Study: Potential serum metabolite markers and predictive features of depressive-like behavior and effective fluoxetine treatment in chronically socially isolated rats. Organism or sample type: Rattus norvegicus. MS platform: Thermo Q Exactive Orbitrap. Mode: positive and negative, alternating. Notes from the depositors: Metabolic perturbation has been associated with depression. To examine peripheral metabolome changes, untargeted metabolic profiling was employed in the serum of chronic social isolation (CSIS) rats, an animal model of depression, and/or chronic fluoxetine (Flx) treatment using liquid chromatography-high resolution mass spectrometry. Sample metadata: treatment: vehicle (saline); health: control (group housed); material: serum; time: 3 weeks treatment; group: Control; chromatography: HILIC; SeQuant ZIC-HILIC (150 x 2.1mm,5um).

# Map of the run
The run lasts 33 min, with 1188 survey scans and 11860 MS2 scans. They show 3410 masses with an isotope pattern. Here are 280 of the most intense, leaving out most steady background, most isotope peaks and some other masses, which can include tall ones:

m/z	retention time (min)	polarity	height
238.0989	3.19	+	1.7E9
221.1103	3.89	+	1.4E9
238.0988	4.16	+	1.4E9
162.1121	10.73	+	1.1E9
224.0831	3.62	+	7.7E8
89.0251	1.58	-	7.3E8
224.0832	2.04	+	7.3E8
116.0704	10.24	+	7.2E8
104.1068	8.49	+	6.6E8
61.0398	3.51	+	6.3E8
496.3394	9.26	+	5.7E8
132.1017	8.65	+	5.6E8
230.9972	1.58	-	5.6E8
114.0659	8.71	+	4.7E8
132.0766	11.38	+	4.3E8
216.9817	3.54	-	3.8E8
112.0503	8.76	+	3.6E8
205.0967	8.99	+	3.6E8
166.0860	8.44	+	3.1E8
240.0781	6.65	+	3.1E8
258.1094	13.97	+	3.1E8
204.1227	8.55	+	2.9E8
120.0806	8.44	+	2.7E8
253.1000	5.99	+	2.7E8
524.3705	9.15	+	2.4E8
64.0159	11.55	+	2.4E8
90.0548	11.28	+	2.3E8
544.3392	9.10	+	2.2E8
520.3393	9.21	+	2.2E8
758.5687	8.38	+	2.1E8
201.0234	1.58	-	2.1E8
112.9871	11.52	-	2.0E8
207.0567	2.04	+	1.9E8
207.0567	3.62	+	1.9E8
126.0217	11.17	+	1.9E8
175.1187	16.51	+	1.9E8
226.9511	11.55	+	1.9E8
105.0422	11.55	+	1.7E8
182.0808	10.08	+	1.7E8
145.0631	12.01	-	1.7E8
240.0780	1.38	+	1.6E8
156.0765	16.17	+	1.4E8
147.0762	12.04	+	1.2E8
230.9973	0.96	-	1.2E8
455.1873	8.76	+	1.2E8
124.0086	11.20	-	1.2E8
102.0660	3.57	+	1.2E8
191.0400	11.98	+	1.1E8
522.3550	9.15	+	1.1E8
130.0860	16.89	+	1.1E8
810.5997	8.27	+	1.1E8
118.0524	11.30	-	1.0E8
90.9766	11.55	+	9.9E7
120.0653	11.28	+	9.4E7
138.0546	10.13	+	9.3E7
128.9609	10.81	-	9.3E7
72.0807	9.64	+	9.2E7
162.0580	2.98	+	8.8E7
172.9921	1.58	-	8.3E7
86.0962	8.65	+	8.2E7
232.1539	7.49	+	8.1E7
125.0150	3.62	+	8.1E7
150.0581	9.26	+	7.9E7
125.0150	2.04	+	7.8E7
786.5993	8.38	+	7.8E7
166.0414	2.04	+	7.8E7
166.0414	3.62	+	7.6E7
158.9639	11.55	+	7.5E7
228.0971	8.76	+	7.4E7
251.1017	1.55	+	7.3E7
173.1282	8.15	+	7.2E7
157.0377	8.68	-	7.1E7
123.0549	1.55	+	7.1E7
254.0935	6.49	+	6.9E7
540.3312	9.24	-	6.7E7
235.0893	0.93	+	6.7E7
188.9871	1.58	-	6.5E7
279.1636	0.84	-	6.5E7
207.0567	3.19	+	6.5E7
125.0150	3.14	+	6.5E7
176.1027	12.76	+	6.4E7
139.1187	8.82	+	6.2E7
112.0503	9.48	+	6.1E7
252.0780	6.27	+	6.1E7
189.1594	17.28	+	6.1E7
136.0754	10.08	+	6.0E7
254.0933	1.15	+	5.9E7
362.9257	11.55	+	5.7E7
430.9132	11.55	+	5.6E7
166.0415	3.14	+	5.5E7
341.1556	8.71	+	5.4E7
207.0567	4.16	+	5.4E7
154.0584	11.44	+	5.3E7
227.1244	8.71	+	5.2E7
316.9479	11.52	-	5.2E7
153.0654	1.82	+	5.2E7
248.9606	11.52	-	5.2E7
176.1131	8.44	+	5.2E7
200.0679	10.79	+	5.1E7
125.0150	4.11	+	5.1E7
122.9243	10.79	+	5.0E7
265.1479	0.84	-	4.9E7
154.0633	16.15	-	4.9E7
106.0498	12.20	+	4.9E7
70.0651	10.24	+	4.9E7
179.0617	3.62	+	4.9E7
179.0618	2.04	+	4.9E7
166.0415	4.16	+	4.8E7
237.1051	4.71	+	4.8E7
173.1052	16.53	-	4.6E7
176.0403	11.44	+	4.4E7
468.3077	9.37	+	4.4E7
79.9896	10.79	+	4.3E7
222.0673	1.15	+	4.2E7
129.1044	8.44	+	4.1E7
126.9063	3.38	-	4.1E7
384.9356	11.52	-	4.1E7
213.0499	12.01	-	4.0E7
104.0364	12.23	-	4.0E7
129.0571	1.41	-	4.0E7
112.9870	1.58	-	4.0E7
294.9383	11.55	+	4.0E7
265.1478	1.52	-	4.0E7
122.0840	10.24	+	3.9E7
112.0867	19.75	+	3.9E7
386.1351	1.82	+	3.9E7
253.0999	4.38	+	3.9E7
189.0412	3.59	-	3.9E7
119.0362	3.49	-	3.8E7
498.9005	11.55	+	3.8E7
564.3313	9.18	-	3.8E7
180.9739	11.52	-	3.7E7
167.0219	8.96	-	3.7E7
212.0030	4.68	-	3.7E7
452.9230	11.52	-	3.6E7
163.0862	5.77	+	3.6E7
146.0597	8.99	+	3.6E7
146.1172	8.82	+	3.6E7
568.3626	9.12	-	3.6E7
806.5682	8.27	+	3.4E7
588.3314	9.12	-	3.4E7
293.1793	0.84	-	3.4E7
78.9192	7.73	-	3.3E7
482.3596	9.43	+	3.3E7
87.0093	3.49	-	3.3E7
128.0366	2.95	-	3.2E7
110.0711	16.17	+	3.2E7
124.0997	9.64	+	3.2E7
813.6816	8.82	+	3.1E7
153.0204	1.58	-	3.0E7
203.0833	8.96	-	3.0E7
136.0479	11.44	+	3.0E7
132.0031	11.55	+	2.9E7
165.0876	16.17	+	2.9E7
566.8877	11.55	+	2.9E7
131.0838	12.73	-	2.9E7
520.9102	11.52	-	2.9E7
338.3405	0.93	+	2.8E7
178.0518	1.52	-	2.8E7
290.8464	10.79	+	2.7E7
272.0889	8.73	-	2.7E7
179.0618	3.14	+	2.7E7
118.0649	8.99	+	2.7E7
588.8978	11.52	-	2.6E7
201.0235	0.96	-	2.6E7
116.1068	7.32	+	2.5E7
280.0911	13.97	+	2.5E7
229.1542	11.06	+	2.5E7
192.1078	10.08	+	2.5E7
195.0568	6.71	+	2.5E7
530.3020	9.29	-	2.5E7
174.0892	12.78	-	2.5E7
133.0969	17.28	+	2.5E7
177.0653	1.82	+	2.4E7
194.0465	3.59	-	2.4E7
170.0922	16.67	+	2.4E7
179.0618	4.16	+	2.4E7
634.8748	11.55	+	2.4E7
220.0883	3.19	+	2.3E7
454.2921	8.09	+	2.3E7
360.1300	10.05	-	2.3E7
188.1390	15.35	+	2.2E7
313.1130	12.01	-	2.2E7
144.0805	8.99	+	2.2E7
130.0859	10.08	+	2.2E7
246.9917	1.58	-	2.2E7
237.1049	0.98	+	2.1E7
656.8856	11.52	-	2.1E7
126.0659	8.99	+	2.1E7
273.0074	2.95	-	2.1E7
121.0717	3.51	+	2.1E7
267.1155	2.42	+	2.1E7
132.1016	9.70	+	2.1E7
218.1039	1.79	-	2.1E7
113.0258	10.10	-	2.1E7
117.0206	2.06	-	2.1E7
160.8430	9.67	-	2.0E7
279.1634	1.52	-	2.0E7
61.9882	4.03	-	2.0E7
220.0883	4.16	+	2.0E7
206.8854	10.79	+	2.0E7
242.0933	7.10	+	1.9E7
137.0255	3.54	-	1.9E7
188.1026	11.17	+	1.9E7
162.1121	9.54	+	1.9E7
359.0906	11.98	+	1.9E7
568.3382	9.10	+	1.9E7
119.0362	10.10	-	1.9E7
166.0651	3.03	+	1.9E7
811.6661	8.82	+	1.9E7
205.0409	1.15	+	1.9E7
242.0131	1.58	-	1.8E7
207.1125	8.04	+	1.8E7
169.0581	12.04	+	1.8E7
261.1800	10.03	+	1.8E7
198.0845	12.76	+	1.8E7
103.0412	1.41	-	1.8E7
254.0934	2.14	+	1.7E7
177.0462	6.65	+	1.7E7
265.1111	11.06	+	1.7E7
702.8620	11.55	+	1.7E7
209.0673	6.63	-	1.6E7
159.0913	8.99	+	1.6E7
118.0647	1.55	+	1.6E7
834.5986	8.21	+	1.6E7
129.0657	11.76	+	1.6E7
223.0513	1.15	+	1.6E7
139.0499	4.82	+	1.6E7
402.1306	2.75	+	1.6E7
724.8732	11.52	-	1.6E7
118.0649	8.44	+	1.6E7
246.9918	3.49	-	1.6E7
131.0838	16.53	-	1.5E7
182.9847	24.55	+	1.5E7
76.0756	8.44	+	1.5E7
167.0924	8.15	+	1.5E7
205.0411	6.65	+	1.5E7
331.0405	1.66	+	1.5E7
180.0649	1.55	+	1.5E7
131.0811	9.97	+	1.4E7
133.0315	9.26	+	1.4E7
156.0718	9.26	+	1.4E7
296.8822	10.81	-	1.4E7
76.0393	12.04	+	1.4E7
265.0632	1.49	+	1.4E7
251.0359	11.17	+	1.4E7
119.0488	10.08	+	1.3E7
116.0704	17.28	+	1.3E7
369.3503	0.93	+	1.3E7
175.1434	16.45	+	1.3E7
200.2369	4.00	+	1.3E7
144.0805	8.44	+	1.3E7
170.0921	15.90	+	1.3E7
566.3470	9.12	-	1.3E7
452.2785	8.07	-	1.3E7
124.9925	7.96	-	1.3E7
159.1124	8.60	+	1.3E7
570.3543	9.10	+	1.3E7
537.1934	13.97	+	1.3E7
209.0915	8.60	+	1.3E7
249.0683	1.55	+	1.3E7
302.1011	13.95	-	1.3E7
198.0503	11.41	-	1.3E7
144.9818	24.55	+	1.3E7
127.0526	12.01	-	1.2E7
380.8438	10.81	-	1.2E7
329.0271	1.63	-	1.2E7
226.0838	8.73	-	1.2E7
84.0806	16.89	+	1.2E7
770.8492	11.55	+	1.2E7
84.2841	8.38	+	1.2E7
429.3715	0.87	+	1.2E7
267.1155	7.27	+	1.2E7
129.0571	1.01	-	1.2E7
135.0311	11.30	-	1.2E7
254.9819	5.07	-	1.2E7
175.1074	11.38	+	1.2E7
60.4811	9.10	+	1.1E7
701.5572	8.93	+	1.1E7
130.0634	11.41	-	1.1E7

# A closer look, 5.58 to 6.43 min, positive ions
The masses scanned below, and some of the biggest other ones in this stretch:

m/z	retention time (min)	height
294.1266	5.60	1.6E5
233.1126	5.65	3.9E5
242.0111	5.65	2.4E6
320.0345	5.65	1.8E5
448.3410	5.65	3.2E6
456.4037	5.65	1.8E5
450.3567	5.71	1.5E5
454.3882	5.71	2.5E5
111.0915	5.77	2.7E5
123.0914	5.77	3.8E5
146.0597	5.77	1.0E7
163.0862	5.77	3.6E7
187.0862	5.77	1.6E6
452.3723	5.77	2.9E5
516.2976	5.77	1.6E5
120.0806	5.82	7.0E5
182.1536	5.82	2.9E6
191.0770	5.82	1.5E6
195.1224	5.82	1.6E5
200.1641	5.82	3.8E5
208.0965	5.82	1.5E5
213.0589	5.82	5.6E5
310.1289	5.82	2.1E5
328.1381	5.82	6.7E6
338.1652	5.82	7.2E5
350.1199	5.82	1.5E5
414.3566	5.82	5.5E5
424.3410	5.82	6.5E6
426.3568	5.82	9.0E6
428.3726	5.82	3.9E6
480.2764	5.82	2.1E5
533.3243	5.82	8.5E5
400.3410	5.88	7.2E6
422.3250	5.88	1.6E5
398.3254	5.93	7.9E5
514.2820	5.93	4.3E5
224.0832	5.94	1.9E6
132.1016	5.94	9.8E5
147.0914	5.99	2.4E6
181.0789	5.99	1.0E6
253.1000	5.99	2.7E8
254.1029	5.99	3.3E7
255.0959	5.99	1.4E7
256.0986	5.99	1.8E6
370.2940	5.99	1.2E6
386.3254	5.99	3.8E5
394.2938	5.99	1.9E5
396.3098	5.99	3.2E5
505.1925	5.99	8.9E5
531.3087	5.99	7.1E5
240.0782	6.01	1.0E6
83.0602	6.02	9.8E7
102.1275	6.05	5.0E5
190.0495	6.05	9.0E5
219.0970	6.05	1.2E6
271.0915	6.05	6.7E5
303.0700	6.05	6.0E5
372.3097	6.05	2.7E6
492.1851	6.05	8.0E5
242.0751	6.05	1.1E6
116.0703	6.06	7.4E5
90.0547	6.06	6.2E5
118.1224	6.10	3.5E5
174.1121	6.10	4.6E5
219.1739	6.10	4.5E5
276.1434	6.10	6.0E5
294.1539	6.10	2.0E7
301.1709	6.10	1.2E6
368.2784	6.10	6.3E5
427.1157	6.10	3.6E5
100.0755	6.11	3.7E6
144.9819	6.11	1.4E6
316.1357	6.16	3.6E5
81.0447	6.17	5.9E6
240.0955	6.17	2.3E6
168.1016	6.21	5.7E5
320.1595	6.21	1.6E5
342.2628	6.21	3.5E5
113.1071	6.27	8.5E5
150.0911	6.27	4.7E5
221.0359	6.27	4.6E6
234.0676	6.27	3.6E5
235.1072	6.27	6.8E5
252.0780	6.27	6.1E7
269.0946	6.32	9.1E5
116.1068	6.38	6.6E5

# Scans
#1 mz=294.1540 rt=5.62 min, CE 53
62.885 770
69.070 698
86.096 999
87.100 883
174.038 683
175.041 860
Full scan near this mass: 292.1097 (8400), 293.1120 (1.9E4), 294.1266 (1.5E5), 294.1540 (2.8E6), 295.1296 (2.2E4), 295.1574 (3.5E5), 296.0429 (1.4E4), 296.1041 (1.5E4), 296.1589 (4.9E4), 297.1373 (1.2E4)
Tentative composition C12H24NO7+. A better scan would help confirm this. Much of the strong signal is not assigned to this ion.

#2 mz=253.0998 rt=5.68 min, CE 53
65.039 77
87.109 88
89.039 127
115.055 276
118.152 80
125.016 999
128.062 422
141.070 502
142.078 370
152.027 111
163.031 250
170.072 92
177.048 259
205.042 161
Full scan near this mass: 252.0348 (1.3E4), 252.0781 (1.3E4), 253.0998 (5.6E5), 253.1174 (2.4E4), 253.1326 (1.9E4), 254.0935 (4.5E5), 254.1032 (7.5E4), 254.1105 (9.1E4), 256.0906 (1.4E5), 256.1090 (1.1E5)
Ion C12H17N2O2S+, likely [M+H]+ of C12H16N2O2S; structure open. Confidence 0.90. Class: Benzene and substituted derivatives. A better scan would help confirm this.
Assigned peaks: 177.048 C9H9N2S+; 142.078 C11H10+•; 141.070 C11H9+; 128.062 C10H8+•; 115.055 C9H7+; 89.039 C7H5+; 65.039 C5H5+

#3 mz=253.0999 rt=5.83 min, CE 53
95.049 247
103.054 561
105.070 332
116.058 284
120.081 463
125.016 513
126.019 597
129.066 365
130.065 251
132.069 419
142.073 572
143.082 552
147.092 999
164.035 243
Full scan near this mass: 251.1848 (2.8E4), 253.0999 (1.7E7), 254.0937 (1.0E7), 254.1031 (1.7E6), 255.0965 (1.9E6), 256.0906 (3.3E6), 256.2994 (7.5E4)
Ion C12H17N2O2S+, likely [M+H]+ of C12H16N2O2S; structure open. Confidence 0.89. Class: Benzene and substituted derivatives. A better scan would help confirm this.
Assigned peaks: 147.092 C9H11N2+; 143.082 C6H11N2O2+; 132.069 C8H8N2+•; 130.065 C9H8N+; 129.066 C5H9N2O2+; 120.081 C8H10N+; 105.070 C8H9+; 103.054 C8H7+; 95.049 C6H7O+

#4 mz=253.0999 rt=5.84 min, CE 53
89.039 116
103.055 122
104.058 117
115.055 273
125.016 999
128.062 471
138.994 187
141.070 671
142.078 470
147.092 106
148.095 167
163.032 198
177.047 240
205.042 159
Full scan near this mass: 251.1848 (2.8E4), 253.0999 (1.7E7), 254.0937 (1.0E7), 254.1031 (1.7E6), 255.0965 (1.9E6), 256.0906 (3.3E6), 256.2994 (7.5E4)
Ion C12H17N2O2S+, likely [M+H]+ of C12H16N2O2S; structure open. Confidence 0.89. Class: Benzene and substituted derivatives. A better scan would help confirm this.
Assigned peaks: 147.092 C9H11N2+; 142.078 C11H10+•; 141.070 C11H9+; 128.062 C10H8+•; 115.055 C9H7+; 103.055 C8H7+; 89.039 C7H5+

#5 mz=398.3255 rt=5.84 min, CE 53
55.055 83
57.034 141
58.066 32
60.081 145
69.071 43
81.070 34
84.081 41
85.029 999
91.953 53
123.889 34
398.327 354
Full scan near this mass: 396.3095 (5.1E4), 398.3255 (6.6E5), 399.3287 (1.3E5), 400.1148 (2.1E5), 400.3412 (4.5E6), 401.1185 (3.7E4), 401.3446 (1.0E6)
The ion is C23H44NO4+. Confidence 1.00. Class: Fatty Acyls.
Assigned peaks: 398.327 C23H44NO4+ precursor; 85.029 C4H5O2+; 84.081 C5H10N+; 69.071 C5H9+; 60.081 C3H10N+; 57.034 C3H5O+; 55.055 C4H7+

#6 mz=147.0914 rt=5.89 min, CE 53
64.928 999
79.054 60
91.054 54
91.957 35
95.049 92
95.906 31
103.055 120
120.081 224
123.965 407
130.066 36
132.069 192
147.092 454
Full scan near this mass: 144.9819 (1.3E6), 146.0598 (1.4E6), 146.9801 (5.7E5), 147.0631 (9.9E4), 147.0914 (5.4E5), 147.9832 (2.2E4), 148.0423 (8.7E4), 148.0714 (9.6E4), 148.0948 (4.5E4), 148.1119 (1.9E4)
Comes out with scan 3, which has this ion among its fragments, so it may be a piece formed before the scan. Without that clue: Tentative composition C9H11N2+. Much of the strong signal is not assigned to this ion. The spectrum may be mixed.

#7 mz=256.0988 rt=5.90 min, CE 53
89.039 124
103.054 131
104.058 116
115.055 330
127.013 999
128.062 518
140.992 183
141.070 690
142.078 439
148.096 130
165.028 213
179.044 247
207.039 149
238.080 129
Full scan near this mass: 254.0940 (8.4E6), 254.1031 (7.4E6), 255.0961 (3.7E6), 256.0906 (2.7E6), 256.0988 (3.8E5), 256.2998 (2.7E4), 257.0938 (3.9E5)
Formula: undetermined. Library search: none. The spectrum may be mixed.

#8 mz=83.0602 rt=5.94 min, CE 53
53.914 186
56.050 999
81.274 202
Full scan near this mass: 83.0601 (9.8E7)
Ion C4H7N2+, likely [M+H]+ of C4H6N2; structure open. A better scan would help confirm this. Confidence 0.90.
Structure candidates for C4H6N2 [M+H]+, most likely first: Fomepizole, Cc1cn[nH]c1, p=0.34; 4-methylimidazole, Cc1cnc[nH]1, p=0.06; something else, p=0.60
Assigned peaks: 56.050 C3H6N+

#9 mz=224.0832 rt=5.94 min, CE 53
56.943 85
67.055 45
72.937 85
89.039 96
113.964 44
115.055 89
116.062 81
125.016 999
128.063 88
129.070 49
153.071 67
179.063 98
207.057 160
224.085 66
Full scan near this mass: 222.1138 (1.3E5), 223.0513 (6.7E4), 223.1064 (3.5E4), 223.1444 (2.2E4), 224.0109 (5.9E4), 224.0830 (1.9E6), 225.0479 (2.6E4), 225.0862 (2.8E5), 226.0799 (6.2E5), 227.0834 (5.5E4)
The ion is C12H15ClNO+. Confidence 1.00. Class: Benzene and substituted derivatives.
Assigned peaks: 224.085 C12H15ClNO+ precursor; 207.057 C12H12ClO+; 179.063 C11H12Cl+; 129.070 C10H9+; 125.016 C7H6Cl+; 115.055 C9H7+; 89.039 C7H5+; 67.055 C5H7+

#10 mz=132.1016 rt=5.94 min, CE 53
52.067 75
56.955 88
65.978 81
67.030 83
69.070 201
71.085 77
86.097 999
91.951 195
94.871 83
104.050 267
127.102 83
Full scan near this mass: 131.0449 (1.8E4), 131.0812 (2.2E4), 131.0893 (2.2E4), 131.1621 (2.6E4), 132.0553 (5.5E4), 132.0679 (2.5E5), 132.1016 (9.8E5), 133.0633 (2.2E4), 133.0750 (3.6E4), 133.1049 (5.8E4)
Ion C6H14NO2+, likely [M+H]+ of C6H13NO2; structure open. Confidence 0.93. Class: Carboxylic acids and derivatives.
Assigned peaks: 86.097 C5H12N+; 71.085 C5H11+; 69.070 C5H9+

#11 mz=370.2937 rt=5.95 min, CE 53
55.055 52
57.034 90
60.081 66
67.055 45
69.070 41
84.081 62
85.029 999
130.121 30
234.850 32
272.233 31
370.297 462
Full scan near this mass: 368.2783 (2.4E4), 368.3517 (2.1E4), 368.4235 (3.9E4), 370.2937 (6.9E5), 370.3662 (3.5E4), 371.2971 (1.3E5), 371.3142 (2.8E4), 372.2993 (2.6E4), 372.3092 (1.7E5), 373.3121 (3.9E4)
Ion C21H40NO4+, likely [M]+ of C21H40NO4; structure open. Confidence 0.87. Class: Fatty Acyls.
Assigned peaks: 370.297 C21H40NO4+ precursor; 85.029 C4H5O2+; 84.081 C5H10N+; 69.070 C5H9+; 67.055 C5H7+; 60.081 C3H10N+; 57.034 C3H5O+; 55.055 C4H7+

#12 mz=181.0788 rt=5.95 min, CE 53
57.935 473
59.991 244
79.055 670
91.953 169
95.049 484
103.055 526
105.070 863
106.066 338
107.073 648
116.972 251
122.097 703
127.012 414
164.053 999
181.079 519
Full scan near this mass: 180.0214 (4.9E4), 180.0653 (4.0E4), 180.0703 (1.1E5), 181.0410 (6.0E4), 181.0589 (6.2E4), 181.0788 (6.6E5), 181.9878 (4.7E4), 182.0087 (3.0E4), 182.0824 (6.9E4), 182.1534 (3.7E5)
Ion C9H13N2S+, likely [M+H]+ of C9H12N2S; structure open. Confidence 0.97. Class: Benzene and substituted derivatives.
Structure candidates for C9H12N2S [M+H]+, most likely first: (2,6-dimethylphenyl)thiourea, Cc1cccc(C)c1NC(N)=S, p=0.18; something else, p=0.82
Assigned peaks: 181.079 C9H13N2S+ precursor; 164.053 C9H10NS+; 122.097 C8H12N+; 107.073 C7H9N+•; 106.066 C7H8N+; 105.070 C8H9+; 103.055 C8H7+; 79.055 C6H7+; 59.991 CH2NS+

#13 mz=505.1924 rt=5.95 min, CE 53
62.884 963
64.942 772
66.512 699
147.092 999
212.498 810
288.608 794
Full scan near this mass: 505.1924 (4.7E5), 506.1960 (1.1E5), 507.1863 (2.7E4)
This mass peaks at the same time as that of scan 2, and together they fit one molecule, C12H16N2O2S, as [M+H]+ there and [2M+H]+ here. That would make the ion C24H33N4O4S2+.

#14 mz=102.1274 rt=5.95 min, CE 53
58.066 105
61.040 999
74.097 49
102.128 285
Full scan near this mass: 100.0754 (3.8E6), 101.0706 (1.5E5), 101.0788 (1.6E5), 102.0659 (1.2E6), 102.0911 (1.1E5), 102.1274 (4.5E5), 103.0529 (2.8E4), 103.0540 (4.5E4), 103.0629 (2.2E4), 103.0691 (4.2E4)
Ion C6H16N+, likely [M+H]+ of C6H15N; structure open. Much of the strong signal is not assigned to this ion. The spectrum may be mixed.

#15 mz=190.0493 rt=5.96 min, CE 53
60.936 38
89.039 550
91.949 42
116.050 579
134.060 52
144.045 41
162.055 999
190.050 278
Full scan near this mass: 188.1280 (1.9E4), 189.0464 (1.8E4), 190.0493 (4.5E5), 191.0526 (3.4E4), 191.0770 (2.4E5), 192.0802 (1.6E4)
[M+H]+, C10H7NO3, O=C(O)c1cc(=O)c2ccccc2[nH]1, Kynurenic acid [level 2] The isomer 1-oxo-1,2-dihydroisoquinoline-3-carboxylic acid (O=C(O)c1cc2ccccc2c(=O)[nH]1) fits about as well. Compound class: Organoheterocyclic compounds / Quinolines and derivatives.
Assigned peaks: 190.050 C10H8NO3+ precursor; 162.055 C9H8NO2+; 144.045 C9H6NO+; 134.060 C8H8NO+; 116.050 C8H6N+; 89.039 C7H5+

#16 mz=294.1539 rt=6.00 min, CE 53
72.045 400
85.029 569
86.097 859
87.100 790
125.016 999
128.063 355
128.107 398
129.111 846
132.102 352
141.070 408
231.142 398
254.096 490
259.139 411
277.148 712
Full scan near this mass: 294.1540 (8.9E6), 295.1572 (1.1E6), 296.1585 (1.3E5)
Ion C12H24NO7+, likely [M+H]+ of C12H23NO7; structure open.

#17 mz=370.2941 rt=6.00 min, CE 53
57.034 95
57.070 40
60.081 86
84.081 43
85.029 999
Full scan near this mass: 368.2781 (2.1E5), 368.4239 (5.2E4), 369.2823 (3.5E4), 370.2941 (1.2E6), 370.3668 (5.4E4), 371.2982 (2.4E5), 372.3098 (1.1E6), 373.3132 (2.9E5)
The ion is C21H40NO4+. Confidence 1.00. Class: Fatty Acyls.
Assigned peaks: 85.029 C4H5O2+; 84.081 C5H10N+; 60.081 C3H10N+; 57.034 C3H5O+

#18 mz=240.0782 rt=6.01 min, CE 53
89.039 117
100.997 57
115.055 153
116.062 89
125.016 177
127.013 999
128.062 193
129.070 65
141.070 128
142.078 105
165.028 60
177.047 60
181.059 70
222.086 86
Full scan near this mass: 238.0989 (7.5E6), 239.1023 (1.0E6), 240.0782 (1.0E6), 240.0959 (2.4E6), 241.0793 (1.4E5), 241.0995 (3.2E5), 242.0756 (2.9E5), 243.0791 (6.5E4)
The ion is C12H15ClNO2+. The spectrum may be mixed.

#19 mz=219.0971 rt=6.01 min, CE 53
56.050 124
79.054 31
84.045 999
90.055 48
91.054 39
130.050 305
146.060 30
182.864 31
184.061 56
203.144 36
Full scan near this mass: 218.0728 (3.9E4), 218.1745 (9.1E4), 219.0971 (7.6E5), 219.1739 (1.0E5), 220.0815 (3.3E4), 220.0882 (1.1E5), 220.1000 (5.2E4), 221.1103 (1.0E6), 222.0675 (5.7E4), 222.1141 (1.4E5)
Ion C8H15N2O5+, likely [M+H]+ of C8H14N2O5; structure open. Confidence 0.99. Class: Carboxylic acids and derivatives.
Assigned peaks: 184.061 C8H10NO4+; 130.050 C5H8NO3+; 90.055 C3H8NO2+; 84.045 C4H6NO+; 56.050 C3H6N+

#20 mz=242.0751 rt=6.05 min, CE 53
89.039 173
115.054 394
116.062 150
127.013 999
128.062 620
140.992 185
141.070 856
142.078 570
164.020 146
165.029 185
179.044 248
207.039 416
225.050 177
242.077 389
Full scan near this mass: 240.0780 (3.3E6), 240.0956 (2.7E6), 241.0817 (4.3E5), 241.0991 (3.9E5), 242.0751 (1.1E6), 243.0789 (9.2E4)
Ion C12H15ClNO2+, likely [M+H]+ of C12H14ClNO2; structure open. The selected precursor is its M+2 isotope peak. Confidence 0.92.

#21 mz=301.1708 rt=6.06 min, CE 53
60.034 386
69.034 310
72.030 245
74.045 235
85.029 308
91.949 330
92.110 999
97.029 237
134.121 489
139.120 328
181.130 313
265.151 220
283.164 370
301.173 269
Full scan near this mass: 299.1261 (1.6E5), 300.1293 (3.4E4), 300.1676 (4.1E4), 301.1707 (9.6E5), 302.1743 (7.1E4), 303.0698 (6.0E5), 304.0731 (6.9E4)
Mass differences fit 2 H2O to 265.151, C6H10O5 to 139.120. Formula: undetermined. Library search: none.

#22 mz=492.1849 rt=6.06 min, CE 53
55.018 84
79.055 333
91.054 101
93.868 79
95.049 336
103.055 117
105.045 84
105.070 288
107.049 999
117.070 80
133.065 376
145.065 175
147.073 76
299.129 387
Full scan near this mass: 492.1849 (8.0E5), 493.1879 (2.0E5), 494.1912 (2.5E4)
Ion C24H30NO10+, likely [M+NH4]+ of C24H26O10; structure open. Confidence 0.93. Class: Lignan glycosides.
Structure candidates for C24H26O10 [M+NH4]+, most likely first: Enterolactone 3''-glucuronide, O=C1OCC(Cc2cccc(OC3OC(C(=O)O)C(O)C(O)C3O)c2)C1Cc1cccc(O)c1, p=0.15; Enterolactone 3'-glucuronide, O=C1OCC(Cc2cccc(O)c2)C1Cc1cccc(OC2OC(C(=O)O)C(O)C(O)C2O)c1, p=0.14; something else, p=0.71
Assigned peaks: 299.129 C18H19O4+; 145.065 C10H9O+; 133.065 C9H9O+; 117.070 C9H9+; 107.049 C7H7O+; 105.070 C8H9+; 103.055 C8H7+; 95.049 C6H7O+; 91.054 C7H7+; 79.055 C6H7+; 55.018 C3H3O+

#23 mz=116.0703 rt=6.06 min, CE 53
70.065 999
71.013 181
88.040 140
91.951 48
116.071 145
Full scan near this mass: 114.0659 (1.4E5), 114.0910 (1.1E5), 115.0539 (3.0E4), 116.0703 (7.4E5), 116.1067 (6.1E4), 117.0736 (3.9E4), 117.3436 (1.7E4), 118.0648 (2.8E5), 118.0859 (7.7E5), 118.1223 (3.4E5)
Ion C5H10NO2+, likely [M+H]+ of C5H9NO2; structure open. Confidence 0.88. Class: Carboxylic acids and derivatives.
Structure candidates for C5H9NO2 [M+H]+, most likely first: Proline, O=C(O)C1CCCN1, p=0.41; something else, p=0.59
Assigned peaks: 116.071 C5H10NO2+ precursor; 88.040 C3H6NO2+; 71.013 C3H3O2+; 70.065 C4H8N+

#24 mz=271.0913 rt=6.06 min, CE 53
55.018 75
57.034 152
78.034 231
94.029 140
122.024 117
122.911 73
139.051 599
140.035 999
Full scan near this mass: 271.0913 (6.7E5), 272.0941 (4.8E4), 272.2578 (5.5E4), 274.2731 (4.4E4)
Ion C11H15N2O6+, likely [M+H]+ of C11H14N2O6; structure open. Confidence 0.82.
Structure candidates for C11H14N2O6 [M+H]+, most likely first: 1 Beta-ribofuranosylpyridin-4-one 3-carboxamide, NC(=O)c1cn(C2OC(CO)C(O)C2O)ccc1=O, p=0.14; NC(=O)c1cccn(C2OC(CO)C(O)C2O)c1=O, p=0.06; something else, p=0.80
Assigned peaks: 140.035 C6H6NO3+; 139.051 C6H7N2O2+; 122.024 C6H4NO2+; 94.029 C5H4NO+; 78.034 C5H4N+; 57.034 C3H5O+; 55.018 C3H3O+

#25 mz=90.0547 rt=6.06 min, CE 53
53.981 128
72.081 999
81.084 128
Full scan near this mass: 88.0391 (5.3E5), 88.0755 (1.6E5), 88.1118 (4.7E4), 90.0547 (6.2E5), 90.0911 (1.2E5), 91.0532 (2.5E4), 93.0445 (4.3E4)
The ion is C3H8NO2+. Much of the strong signal is not assigned to this ion.

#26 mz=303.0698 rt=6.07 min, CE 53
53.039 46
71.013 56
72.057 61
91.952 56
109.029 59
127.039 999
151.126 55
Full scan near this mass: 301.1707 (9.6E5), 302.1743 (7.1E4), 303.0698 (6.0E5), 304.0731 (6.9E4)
Tentative composition C12H15O9+. A better scan would help confirm this. Confidence 0.71.
Structure candidates for C12H14O9 [M+H]+, most likely first: O=C(O)C1OC(Oc2cc(O)cc(O)c2)C(O)C(O)C1O, p=0.15; O=C(O)C1OC(Oc2ccc(O)cc2O)C(O)C(O)C1O, p=0.04; something else, p=0.81
Assigned peaks: 127.039 C6H7O3+; 109.029 C6H5O2+; 71.013 C3H3O2+; 53.039 C4H5+

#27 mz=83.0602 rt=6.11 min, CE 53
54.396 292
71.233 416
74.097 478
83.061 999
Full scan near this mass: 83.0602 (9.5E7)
The ion is C4H7N2+. A better scan would help confirm this. Much of the strong signal is not assigned to this ion.

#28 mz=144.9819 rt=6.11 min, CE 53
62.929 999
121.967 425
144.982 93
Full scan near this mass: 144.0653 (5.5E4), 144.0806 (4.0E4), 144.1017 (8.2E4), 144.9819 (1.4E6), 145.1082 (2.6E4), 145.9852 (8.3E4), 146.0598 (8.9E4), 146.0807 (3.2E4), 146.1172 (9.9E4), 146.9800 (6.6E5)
Likely inorganic or metal-containing ion. Confidence 0.80.

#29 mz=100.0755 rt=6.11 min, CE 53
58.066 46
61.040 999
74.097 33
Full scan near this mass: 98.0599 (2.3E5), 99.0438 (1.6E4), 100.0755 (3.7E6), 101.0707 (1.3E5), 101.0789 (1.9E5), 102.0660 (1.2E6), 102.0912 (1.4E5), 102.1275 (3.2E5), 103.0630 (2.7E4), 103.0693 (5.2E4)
Tentative composition C5H10NO+. A better scan would help confirm this. Much of the strong signal is not assigned to this ion.

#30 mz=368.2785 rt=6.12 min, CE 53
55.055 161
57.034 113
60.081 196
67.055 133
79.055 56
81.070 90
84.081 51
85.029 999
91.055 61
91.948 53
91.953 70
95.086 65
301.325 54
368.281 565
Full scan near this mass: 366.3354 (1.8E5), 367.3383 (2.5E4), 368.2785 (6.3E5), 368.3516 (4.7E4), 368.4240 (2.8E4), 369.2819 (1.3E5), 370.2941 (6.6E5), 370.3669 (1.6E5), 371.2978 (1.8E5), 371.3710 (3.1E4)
The ion is C21H38NO4+. Confidence 1.00. Class: Fatty Acyls.
Assigned peaks: 368.281 C21H38NO4+ precursor; 95.086 C7H11+; 91.055 C7H7+; 85.029 C4H5O2+; 84.081 C5H10N+; 81.070 C6H9+; 79.055 C6H7+; 67.055 C5H7+; 60.081 C3H10N+; 57.034 C3H5O+; 55.055 C4H7+

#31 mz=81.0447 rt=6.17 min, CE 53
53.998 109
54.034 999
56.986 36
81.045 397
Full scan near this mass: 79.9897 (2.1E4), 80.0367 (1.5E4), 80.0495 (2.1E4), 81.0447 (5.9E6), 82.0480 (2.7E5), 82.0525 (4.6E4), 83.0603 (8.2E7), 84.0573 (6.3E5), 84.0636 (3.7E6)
Ion C4H5N2+, likely [M+H]+ of C4H4N2; structure open. Confidence 0.77.
Structure candidates for C4H4N2 [M+H]+, most likely first: Pyrimidine, c1cncnc1, p=0.37; Pyrazine, c1cnccn1, p=0.21; Pyridazine, c1ccnnc1, p=0.07; something else, p=0.35
Assigned peaks: 81.045 C4H5N2+ precursor; 54.034 C3H4N+

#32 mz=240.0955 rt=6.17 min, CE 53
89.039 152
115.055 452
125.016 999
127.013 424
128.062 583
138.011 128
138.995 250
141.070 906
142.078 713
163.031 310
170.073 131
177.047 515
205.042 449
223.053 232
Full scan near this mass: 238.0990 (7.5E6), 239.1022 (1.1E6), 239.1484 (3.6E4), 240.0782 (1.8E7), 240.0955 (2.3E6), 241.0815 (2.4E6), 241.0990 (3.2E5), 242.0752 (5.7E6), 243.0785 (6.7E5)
Likely Ketamine, CNC1(c2ccccc2Cl)CCCCC1=O (C13H16ClNO, [M+H]+). The selected precursor is its M+2 isotope peak. Confidence 0.74. The spectrum may be mixed.

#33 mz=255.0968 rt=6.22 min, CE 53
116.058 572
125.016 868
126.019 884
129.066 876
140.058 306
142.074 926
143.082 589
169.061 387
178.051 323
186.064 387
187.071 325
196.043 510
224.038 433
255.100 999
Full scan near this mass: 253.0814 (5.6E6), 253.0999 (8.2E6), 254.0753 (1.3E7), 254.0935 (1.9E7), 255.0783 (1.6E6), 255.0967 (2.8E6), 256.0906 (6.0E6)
Tentative composition C13H17ClNO2+. The selected precursor is its M+1 isotope peak.

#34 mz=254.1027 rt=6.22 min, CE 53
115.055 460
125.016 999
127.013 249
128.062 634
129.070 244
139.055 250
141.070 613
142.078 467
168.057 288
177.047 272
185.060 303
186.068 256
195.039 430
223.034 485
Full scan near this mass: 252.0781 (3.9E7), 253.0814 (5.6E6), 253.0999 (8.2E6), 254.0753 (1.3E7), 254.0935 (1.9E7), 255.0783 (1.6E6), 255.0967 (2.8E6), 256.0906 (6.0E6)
Tentative composition C12H17N2O2S+. The selected precursor is its M+1 isotope peak. The spectrum may be mixed.

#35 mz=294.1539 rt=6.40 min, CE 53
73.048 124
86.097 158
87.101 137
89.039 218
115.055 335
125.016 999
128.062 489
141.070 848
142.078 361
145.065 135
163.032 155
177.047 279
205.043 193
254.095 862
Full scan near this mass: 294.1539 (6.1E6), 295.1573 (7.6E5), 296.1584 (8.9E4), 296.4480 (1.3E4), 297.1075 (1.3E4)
Tentative composition C12H24NO7+. A better scan would help confirm this. Much of the strong signal is not assigned to this ion.

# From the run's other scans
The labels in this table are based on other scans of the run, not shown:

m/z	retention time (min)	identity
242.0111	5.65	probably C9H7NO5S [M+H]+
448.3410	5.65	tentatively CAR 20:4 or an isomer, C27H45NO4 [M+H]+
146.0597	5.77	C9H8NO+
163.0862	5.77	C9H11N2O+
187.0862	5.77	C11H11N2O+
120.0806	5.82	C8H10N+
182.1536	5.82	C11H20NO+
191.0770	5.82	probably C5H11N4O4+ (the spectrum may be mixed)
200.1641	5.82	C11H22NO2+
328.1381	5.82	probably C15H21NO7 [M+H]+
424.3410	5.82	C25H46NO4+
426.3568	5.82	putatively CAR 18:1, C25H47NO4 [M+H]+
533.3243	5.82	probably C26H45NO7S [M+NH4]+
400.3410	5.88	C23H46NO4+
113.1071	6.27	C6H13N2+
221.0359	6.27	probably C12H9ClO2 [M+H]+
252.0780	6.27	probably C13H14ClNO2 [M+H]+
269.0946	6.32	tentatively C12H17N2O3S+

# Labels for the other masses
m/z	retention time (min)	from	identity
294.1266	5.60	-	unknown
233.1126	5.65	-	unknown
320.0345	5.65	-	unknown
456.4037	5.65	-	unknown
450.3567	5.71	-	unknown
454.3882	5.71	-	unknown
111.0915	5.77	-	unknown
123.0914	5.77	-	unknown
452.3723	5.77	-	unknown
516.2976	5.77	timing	probably [M+H]+ of the molecule that gives 533.3243 (C26H45NO7S)
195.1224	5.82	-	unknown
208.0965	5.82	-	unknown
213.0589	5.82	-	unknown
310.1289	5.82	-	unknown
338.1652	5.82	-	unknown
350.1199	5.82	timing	probably [M+Na]+ of the molecule that gives 328.1381 (C15H21NO7)
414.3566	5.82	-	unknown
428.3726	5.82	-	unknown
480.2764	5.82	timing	probably [M+H-2H2O]+ of the molecule that gives 533.3243 (C26H45NO7S)
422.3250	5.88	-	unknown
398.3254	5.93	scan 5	C23H44NO4+
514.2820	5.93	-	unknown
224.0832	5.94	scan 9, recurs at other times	C12H15ClNO+ (perhaps background, or a peak's tail)
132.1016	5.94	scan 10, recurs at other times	probably C6H13NO2 [M+H]+ (perhaps background, or a peak's tail)
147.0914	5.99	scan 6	tentatively C9H11N2+ (the spectrum may be mixed)
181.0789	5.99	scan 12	probably C9H12N2S [M+H]+
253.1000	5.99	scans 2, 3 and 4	probably C12H16N2O2S [M+H]+
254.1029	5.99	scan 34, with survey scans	probably an isotope peak of 253.1000
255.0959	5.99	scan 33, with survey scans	probably an isotope peak of 253.1000
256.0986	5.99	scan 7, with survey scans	probably an isotope peak of 253.1000
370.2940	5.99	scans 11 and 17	probably C21H40NO4 [M]+
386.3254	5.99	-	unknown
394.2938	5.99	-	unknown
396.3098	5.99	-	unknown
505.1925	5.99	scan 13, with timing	probably [2M+H]+ of the molecule that gives 253.1000 (C12H16N2O2S)
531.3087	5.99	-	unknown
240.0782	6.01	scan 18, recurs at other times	probably C12H15ClNO2+ (the spectrum may be mixed) (perhaps background, or a peak's tail)
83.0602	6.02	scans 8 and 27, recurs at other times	probably C4H6N2 [M+H]+ (perhaps background, or a peak's tail)
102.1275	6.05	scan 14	probably C6H15N [M+H]+ (the spectrum may be mixed)
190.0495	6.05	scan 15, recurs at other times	putatively Kynurenic acid or an isomer, C10H7NO3 [M+H]+ (perhaps background, or a peak's tail)
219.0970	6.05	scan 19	probably C8H14N2O5 [M+H]+
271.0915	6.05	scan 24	probably C11H14N2O6 [M+H]+
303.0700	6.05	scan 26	tentatively C12H15O9+
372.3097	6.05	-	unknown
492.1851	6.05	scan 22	probably C24H26O10 [M+NH4]+
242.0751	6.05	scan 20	perhaps an isotope peak of C12H15ClNO2+
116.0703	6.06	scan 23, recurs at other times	probably C5H9NO2 [M+H]+ (perhaps background, or a peak's tail)
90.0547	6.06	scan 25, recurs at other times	probably C3H8NO2+ (the spectrum may be mixed) (perhaps background, or a peak's tail)
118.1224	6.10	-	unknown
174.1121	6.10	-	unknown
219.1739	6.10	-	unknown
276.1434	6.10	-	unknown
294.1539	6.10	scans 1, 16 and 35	probably C12H23NO7 [M+H]+
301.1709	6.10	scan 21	unknown
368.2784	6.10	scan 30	C21H38NO4+
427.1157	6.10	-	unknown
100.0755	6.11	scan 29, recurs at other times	tentatively C5H10NO+ (the spectrum may be mixed) (perhaps background, or a peak's tail)
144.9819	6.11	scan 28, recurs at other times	probably an inorganic or metal-containing ion (perhaps background, or a peak's tail)
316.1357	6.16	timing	probably [M+Na]+ of the molecule that gives 294.1539 (C12H23NO7)
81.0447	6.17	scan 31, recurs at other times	probably C4H4N2 [M+H]+ (perhaps background, or a peak's tail)
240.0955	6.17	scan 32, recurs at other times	perhaps an isotope peak of C13H17ClNO+ (perhaps background, or a peak's tail)
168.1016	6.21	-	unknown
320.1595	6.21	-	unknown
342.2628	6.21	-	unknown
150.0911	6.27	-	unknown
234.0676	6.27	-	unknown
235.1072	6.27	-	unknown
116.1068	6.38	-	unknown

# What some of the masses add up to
- At 5.82 min, 2 masses probably come from one molecule, C15H21NO7: 328.1381 [M+H]+ and 350.1199 [M+Na]+.
- At 5.82 min, 3 masses probably come from one molecule, C26H45NO7S: 533.3243 [M+NH4]+, 516.2976 [M+H]+ and 480.2764 [M+H-2H2O]+.
- At 5.99 min, 2 masses probably come from one molecule, C12H16N2O2S: 253.1000 [M+H]+ and 505.1925 [2M+H]+.
- At 6.10 min, 2 masses probably come from one molecule, C12H23NO7: 294.1539 [M+H]+ and 316.1357 [M+Na]+.